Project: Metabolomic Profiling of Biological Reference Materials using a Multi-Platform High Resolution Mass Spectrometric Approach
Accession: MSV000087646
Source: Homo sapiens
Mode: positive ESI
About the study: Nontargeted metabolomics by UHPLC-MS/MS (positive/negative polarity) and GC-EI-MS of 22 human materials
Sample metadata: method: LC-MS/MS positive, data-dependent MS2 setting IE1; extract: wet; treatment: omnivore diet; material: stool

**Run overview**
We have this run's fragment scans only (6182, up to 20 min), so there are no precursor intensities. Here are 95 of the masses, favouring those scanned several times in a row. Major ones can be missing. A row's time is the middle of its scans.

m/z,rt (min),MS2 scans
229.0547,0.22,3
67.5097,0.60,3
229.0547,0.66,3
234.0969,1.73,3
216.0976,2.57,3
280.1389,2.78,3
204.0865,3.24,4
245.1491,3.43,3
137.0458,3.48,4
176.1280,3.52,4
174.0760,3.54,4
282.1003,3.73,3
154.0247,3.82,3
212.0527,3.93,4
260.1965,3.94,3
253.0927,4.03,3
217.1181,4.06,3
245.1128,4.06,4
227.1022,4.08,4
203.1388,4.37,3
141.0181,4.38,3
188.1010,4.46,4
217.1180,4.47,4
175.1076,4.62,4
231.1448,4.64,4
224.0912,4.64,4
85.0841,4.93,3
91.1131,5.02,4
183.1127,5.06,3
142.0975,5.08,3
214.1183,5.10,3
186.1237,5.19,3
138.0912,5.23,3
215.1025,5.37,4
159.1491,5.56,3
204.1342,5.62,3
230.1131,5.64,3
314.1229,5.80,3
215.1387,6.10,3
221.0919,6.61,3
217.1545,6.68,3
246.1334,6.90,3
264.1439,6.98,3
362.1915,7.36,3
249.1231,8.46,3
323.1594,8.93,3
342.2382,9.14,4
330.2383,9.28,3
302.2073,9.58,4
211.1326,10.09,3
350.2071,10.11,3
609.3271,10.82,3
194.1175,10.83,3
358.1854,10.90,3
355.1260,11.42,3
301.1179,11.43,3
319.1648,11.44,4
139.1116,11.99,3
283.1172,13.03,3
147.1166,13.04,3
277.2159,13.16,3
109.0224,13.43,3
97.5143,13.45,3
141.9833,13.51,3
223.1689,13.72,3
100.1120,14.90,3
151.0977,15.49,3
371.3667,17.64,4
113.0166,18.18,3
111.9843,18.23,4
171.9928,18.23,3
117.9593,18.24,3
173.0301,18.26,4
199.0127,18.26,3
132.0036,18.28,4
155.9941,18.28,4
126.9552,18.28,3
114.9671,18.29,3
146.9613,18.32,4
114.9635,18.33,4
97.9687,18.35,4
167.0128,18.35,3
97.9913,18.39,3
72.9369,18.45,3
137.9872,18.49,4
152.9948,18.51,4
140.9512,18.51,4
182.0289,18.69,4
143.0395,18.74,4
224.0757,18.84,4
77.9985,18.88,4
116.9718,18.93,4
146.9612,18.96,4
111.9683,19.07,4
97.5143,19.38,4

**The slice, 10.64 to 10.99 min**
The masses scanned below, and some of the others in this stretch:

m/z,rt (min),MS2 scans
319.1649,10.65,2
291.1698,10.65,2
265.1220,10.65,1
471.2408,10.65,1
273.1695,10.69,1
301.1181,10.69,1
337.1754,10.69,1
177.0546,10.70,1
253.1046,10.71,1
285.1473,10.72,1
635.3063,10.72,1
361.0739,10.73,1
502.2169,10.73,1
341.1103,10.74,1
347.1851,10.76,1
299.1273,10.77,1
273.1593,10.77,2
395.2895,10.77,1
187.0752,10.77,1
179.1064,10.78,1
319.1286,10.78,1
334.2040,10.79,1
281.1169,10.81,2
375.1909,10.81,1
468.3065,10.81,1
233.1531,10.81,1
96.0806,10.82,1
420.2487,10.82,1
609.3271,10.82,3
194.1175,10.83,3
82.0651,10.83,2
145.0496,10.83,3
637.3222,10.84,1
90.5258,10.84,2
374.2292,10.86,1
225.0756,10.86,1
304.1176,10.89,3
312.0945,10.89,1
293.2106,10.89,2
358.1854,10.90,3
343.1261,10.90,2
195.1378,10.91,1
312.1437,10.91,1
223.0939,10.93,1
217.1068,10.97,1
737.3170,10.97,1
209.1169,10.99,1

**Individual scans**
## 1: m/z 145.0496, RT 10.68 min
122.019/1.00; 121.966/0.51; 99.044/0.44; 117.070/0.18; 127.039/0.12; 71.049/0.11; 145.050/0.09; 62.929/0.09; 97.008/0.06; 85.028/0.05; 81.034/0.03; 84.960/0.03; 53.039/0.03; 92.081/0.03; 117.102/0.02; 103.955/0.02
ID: Composition C6H9O4+; not identified further. Some main peaks are unassigned, so the spectrum may be mixed.

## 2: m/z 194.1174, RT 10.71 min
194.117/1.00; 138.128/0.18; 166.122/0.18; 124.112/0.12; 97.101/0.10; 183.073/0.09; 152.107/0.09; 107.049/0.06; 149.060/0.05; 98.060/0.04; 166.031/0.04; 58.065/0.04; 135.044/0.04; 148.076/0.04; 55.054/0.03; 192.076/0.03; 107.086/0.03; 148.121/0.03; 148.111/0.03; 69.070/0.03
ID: Composition C11H16NO2+; not identified further.
Annotated peaks: 55.054: C4H7+ | 58.065: C3H8N+ | 69.070: C5H9+ | 97.101: C7H13+ (C4H3NO2 lost) | 98.060: C5H8NO+ (C6H8O lost) | 107.049: C7H7O+ (C4H9NO lost) | 107.086: C8H11+ (C3H5NO2 lost) | 124.112: C8H14N+ (C3H2O2 lost) | 135.044: C8H7O2+ (C3H9N lost) | 138.128: C9H16N+ (C2O2 lost) | 148.076: C9H10NO+ (C2H6O lost) | 148.111: C10H14N+ (CH2O2 lost) | 149.060: C9H9O2+ (C2H7N lost) | 152.107: C9H14NO+ (C2H2O lost) | 166.122: C10H16NO+ (CO lost) | 194.117: C11H16NO2+ precursor

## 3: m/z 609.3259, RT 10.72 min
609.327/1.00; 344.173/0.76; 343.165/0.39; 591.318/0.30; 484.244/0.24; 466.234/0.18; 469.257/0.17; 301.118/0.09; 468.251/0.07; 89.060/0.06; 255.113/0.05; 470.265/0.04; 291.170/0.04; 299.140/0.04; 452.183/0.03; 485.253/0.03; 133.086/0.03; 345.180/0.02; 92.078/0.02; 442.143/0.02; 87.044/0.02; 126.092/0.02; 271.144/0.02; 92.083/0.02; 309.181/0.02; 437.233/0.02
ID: Likely formula C33H44N4O7 ([M+H]+, ion C33H45N4O7+). A better scan would help confirm this.
Annotated peaks: 255.113: C15H15N2O2+ | 291.170: C16H23N2O3+ | 299.140: C17H19N2O3+ | 301.118: C16H17N2O4+ | 343.165: C19H23N2O4+ | 344.173: C19H24N2O4+• | 466.234: C26H32N3O5+ | 469.257: C28H37O6+ | 470.265: C26H36N3O5+ | 484.244: C26H34N3O6+ | 485.253: C28H37O7+ | 591.318: C33H43N4O6+ (H2O lost) | 609.327: C33H45N4O7+ precursor

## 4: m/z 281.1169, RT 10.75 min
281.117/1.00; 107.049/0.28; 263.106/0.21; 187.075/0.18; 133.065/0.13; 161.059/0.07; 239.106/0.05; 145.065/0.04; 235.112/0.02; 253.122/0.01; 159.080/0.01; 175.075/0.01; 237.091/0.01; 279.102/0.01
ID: Composition C18H17O3+; not identified further.
Annotated peaks: 107.049: C7H7O+ | 133.065: C9H9O+ | 145.065: C10H9O+ | 161.059: C10H9O2+ | 187.075: C12H11O2+ (C6H6O lost) | 235.112: C17H15O+ (CH2O2 lost) | 239.106: C16H15O2+ (C2H2O lost) | 253.122: C17H17O2+ (CO lost) | 263.106: C18H15O2+ (H2O lost) | 281.117: C18H17O3+ precursor

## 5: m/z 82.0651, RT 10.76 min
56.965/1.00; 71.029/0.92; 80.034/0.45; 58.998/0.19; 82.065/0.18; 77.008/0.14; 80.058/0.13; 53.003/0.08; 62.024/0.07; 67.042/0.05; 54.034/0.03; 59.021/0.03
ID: Composition C5H8N+; not identified further. This ion alone may not settle the call. Some main peaks are unassigned, so the spectrum may be mixed.

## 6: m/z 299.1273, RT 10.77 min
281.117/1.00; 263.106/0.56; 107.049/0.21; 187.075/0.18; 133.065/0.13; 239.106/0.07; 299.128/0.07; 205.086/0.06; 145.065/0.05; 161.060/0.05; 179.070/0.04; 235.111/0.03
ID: Putatively Enterolactone (C18H18O4, [M+H]+): O=C1OCC(Cc2cccc(O)c2)C1Cc1cccc(O)c1.
Annotated peaks: 107.049: C7H7O+ (piece *Cc1cccc(O)c1) | 133.065: C9H9O+ | 145.065: C10H9O+ | 161.060: C10H9O2+ | 179.070: C10H11O3+ | 187.075: C12H11O2+ | 205.086: C12H13O3+ (C6H6O lost) | 235.111: C17H15O+ (CH2O2 + H2O lost) | 239.106: C16H15O2+ (C2H4O2 lost) | 263.106: C18H15O2+ (2 H2O lost) | 281.117: C18H17O3+ (H2O lost) | 299.128: C18H19O4+ precursor

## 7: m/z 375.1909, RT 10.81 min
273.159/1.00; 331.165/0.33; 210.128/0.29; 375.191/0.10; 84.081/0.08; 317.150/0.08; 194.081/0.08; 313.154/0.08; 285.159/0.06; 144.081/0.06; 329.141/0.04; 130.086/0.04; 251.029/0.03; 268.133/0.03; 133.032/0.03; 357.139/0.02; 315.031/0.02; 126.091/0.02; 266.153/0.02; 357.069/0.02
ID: Likely formula C20H26N2O5 ([M+H]+, ion C20H27N2O5+).
Annotated peaks: 84.081: C5H10N+ | 144.081: C10H10N+ | 194.081: C10H12NO3+ | 210.128: C15H16N+ | 273.159: C16H21N2O2+ | 313.154: C18H21N2O3+ (C2H6O2 lost) | 317.150: C17H21N2O4+ (C3H6O lost) | 331.165: C18H23N2O4+ (C2H4O lost) | 375.191: C20H27N2O5+ precursor

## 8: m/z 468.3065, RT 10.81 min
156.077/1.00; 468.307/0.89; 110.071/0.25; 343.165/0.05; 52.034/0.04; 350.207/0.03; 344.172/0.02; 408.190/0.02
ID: Likely formula C24H41N3O6 ([M+H]+, ion C24H42N3O6+).
Annotated peaks: 110.071: C5H8N3+ | 156.077: C6H10N3O2+ | 468.307: C24H42N3O6+ precursor

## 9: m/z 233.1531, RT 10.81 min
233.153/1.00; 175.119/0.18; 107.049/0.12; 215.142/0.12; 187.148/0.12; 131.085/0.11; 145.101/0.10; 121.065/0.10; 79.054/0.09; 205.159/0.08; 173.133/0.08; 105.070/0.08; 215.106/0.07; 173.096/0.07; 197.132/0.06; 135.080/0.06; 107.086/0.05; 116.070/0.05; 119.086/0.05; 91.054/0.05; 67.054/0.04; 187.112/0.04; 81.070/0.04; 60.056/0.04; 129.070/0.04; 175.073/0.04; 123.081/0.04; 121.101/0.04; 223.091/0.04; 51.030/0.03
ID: Composition C15H21O2+; not identified further.
Annotated peaks: 67.054: C5H7+ | 79.054: C6H7+ | 81.070: C6H9+ | 91.054: C7H7+ | 105.070: C8H9+ | 107.049: C7H7O+ | 107.086: C8H11+ | 119.086: C9H11+ | 121.065: C8H9O+ | 121.101: C9H13+ | 123.081: C8H11O+ | 129.070: C10H9+ | 131.085: C10H11+ | 135.080: C9H11O+ (C6H10O lost) | 145.101: C11H13+ (C4H8O2 lost) | 173.096: C12H13O+ (C3H8O lost) | 173.133: C13H17+ (C2H4O2 lost) | 187.112: C13H15O+ (C2H6O lost) | 187.148: C14H19+ (CH2O2 lost) | 197.132: C15H17+ (2 H2O lost) | 205.159: C14H21O+ (CO lost) | 215.142: C15H19O+ (H2O lost) | 233.153: C15H21O2+ precursor
Ranked candidates for C15H20O2 [M+H]+: C=C1C(=O)OC2CC3(C)CCCC(=C)C3CC12 (12%) | not listed (88%)

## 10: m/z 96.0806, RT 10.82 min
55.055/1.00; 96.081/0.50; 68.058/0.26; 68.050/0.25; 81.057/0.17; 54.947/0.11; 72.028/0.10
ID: Composition C6H10N+; not identified further.
Annotated peaks: 55.055: C4H7+ (C2H3N lost) | 68.050: C4H6N+ (C2H4 lost) | 96.081: C6H10N+ precursor

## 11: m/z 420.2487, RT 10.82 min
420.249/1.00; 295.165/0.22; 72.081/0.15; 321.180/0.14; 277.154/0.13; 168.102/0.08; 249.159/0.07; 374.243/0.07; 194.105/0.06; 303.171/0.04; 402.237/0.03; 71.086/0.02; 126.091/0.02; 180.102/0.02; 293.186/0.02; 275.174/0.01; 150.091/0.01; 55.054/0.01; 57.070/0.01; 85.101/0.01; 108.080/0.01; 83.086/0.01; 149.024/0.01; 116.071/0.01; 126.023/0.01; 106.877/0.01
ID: Composition C22H34N3O5+; not identified further.
Annotated peaks: 55.054: C4H7+ | 57.070: C4H9+ | 71.086: C5H11+ | 72.081: C4H10N+ | 85.101: C6H13+ | 108.080: C7H10N+ | 126.091: C7H12NO+ | 150.091: C9H12NO+ | 168.102: C9H14NO2+ | 180.102: C10H14NO2+ | 194.105: C10H14N2O2+• | 249.159: C14H21N2O2+ | 277.154: C15H21N2O3+ | 293.186: C16H25N2O3+ | 295.165: C15H23N2O4+ | 303.171: C17H23N2O3+ | 321.180: C17H25N2O4+ (C5H9NO lost) | 374.243: C21H32N3O3+ (CH2O2 lost) | 420.249: C22H34N3O5+ precursor

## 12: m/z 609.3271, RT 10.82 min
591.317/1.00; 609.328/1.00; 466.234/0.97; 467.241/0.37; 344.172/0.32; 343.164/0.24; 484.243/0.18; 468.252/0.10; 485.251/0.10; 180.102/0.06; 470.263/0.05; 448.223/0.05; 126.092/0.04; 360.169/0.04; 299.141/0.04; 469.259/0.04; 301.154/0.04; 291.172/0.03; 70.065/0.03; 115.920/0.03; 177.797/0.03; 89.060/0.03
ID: Likely formula C33H44N4O7 ([M+H]+, ion C33H45N4O7+). Likely class: Tetrapyrroles and derivatives.
Annotated peaks: 126.092: C7H12NO+ | 180.102: C10H14NO2+ | 343.164: C19H23N2O4+ | 344.172: C19H24N2O4+• | 360.169: C22H22N3O2+ | 448.223: C26H30N3O4+ | 466.234: C26H32N3O5+ | 467.241: C26H33N3O5+• | 468.252: C31H34NO3+ | 470.263: C26H36N3O5+ | 484.243: C26H34N3O6+ | 591.317: C33H43N4O6+ (H2O lost) | 609.328: C33H45N4O7+ precursor

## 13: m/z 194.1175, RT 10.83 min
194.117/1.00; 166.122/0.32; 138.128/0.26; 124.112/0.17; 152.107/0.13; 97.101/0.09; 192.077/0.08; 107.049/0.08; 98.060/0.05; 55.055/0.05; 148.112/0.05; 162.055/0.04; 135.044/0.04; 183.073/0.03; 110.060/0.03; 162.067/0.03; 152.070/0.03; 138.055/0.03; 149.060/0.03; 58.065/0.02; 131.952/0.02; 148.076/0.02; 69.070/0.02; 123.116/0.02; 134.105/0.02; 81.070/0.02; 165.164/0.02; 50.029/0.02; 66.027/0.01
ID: Composition C11H16NO2+; not identified further.
Annotated peaks: 55.055: C4H7+ | 58.065: C3H8N+ | 69.070: C5H9+ | 81.070: C6H9+ | 97.101: C7H13+ (C4H3NO2 lost) | 98.060: C5H8NO+ (C6H8O lost) | 107.049: C7H7O+ (C4H9NO lost) | 110.060: C6H8NO+ (C5H8O lost) | 123.116: C9H15+ (C2HNO2 lost) | 124.112: C8H14N+ (C3H2O2 lost) | 135.044: C8H7O2+ (C3H9N lost) | 138.055: C7H8NO2+ (C4H8 lost) | 138.128: C9H16N+ (C2O2 lost) | 148.076: C9H10NO+ (C2H6O lost) | 148.112: C10H14N+ (CH2O2 lost) | 149.060: C9H9O2+ (C2H7N lost) | 152.070: C8H10NO2+ (C3H6 lost) | 152.107: C9H14NO+ (C2H2O lost) | 166.122: C10H16NO+ (CO lost) | 194.117: C11H16NO2+ precursor

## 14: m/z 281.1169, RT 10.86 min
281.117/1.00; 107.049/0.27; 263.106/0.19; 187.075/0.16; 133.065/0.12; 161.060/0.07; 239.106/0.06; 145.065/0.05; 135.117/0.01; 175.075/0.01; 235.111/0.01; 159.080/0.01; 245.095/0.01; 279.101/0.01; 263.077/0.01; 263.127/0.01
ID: Comes out with scan 6, and together they fit one molecule, C18H18O4, as [M+H]+ there and [M+H-H2O]+ here. That would make the ion C18H17O3+.
Annotated peaks: 107.049: C7H7O+ | 133.065: C9H9O+ | 145.065: C10H9O+ | 159.080: C11H11O+ | 161.060: C10H9O2+ | 175.075: C11H11O2+ | 187.075: C12H11O2+ (C6H6O lost) | 235.111: C17H15O+ (CH2O2 lost) | 239.106: C16H15O2+ (C2H2O lost) | 263.106: C18H15O2+ (H2O lost) | 281.117: C18H17O3+ precursor

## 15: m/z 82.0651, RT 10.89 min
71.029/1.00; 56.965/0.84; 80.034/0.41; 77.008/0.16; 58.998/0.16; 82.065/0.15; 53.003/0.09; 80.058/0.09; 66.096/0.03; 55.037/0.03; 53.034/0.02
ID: Composition C5H8N+; not identified further. This ion alone may not settle the call. Some main peaks are unassigned, so the spectrum may be mixed.

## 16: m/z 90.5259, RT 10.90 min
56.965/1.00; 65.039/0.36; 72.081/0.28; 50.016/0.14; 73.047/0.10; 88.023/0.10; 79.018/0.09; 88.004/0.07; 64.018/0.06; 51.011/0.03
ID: Unassigned.

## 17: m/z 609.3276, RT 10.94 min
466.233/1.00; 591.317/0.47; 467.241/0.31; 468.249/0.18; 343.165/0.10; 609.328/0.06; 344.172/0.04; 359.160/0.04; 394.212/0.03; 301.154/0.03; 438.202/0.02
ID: Likely formula C33H44N4O7 ([M+H]+, ion C33H45N4O7+). Likely class: Tetrapyrroles and derivatives.
Annotated peaks: 343.165: C19H23N2O4+ | 466.233: C26H32N3O5+ | 468.249: C26H34N3O5+ | 591.317: C33H43N4O6+ (H2O lost) | 609.328: C33H45N4O7+ precursor

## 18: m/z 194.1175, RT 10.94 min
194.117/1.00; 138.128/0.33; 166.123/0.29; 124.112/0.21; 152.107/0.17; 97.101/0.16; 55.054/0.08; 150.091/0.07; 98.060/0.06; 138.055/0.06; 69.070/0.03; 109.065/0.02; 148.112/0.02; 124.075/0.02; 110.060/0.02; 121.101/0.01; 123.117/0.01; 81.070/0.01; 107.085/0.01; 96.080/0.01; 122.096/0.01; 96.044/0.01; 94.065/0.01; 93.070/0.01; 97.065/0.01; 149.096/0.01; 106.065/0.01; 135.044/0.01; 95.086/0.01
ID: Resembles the [M+H-H2O]+ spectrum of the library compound (CC1(C)C2CCC1(C(=O)O)C(=O)C2, m/z 165.0910); the precursor differs by +CH3N. That gives C11H16NO2+. The link is tentative.
Annotated peaks: 55.054: C4H7+ | 69.070: C5H9+ | 81.070: C6H9+ | 93.070: C7H9+ | 94.065: C6H8N+ | 95.086: C7H11+ (C4H5NO2 lost) | 96.080: C6H10N+ (C5H6O2 lost) | 97.065: C6H9O+ (C5H7NO lost) | 97.101: C7H13+ (C4H3NO2 lost) | 98.060: C5H8NO+ (C6H8O lost) | 107.085: C8H11+ (C3H5NO2 lost) | 109.065: C7H9O+ (C4H7NO lost) | 110.060: C6H8NO+ (C5H8O lost) | 121.101: C9H13+ (C2H3NO2 lost) | 122.096: C8H12N+ (C3H4O2 lost) | 124.075: C7H10NO+ (C4H6O lost) | 124.112: C8H14N+ (C3H2O2 lost) | 138.055: C7H8NO2+ (C4H8 lost) | 138.128: C9H16N+ (C2O2 lost) | 148.112: C10H14N+ (CH2O2 lost) | 150.091: C9H12NO+ (C2H4O lost) | 152.107: C9H14NO+ (C2H2O lost) | 166.123: C10H16NO+ (CO lost) | 194.117: C11H16NO2+ precursor

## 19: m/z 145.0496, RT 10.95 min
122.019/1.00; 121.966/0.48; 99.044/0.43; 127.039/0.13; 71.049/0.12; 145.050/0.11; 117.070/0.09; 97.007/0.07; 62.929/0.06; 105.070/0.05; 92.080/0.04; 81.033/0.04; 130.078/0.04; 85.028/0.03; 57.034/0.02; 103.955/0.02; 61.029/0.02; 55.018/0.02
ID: Composition C6H9O4+; not identified further. Some main peaks are unassigned, so the spectrum may be mixed.

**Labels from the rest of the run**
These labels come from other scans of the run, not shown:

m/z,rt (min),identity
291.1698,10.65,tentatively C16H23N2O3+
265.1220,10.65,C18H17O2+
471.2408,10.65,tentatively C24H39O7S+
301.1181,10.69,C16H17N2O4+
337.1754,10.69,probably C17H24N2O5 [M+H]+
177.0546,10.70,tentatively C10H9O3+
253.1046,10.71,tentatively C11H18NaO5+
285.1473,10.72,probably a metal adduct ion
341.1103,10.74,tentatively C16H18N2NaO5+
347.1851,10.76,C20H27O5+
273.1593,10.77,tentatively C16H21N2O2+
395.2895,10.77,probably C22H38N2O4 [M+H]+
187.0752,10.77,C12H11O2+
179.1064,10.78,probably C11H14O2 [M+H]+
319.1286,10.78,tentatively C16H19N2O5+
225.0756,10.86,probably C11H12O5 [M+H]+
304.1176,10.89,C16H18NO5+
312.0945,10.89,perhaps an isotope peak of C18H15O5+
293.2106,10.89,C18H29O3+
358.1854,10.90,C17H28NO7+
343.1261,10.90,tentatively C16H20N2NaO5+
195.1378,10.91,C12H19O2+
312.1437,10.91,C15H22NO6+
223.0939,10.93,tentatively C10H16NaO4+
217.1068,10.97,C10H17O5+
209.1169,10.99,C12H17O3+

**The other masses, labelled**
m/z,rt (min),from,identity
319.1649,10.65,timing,probably [M+H-H2O]+ of the molecule that gives 337.1754 (C17H24N2O5)
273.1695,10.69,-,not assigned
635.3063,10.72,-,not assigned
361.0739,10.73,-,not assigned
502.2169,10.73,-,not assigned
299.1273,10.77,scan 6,"putatively Enterolactone, C18H18O4 [M+H]+"
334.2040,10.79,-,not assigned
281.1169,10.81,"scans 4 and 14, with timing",probably [M+H-H2O]+ of the molecule that gives 299.1273 (putatively Enterolactone)
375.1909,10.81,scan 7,probably C20H26N2O5 [M+H]+
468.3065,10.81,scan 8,probably C24H41N3O6 [M+H]+
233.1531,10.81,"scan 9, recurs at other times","C15H21O2+ (perhaps background, or a peak's tail)"
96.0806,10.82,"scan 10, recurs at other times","C6H10N+ (perhaps background, or a peak's tail)"
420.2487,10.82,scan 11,C22H34N3O5+
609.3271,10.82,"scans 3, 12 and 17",probably C33H44N4O7 [M+H]+
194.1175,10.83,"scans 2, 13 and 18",C11H16NO2+
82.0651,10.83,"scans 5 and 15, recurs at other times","probably C5H8N+ (the spectrum may be mixed) (perhaps background, or a peak's tail)"
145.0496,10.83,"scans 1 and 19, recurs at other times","probably C6H9O4+ (the spectrum may be mixed) (perhaps background, or a peak's tail)"
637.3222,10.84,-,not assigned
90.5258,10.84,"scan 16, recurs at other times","not assigned (perhaps background, or a peak's tail)"
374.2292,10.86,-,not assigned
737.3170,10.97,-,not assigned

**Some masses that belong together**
- At 10.69 min, 2 masses probably come from one molecule, C17H24N2O5: 337.1754 [M+H]+ and 319.1649 [M+H-H2O]+.
- At 10.77 min, 2 masses probably come from one molecule, putatively Enterolactone (C18H18O4): 299.1273 [M+H]+ and 281.1169 [M+H-H2O]+.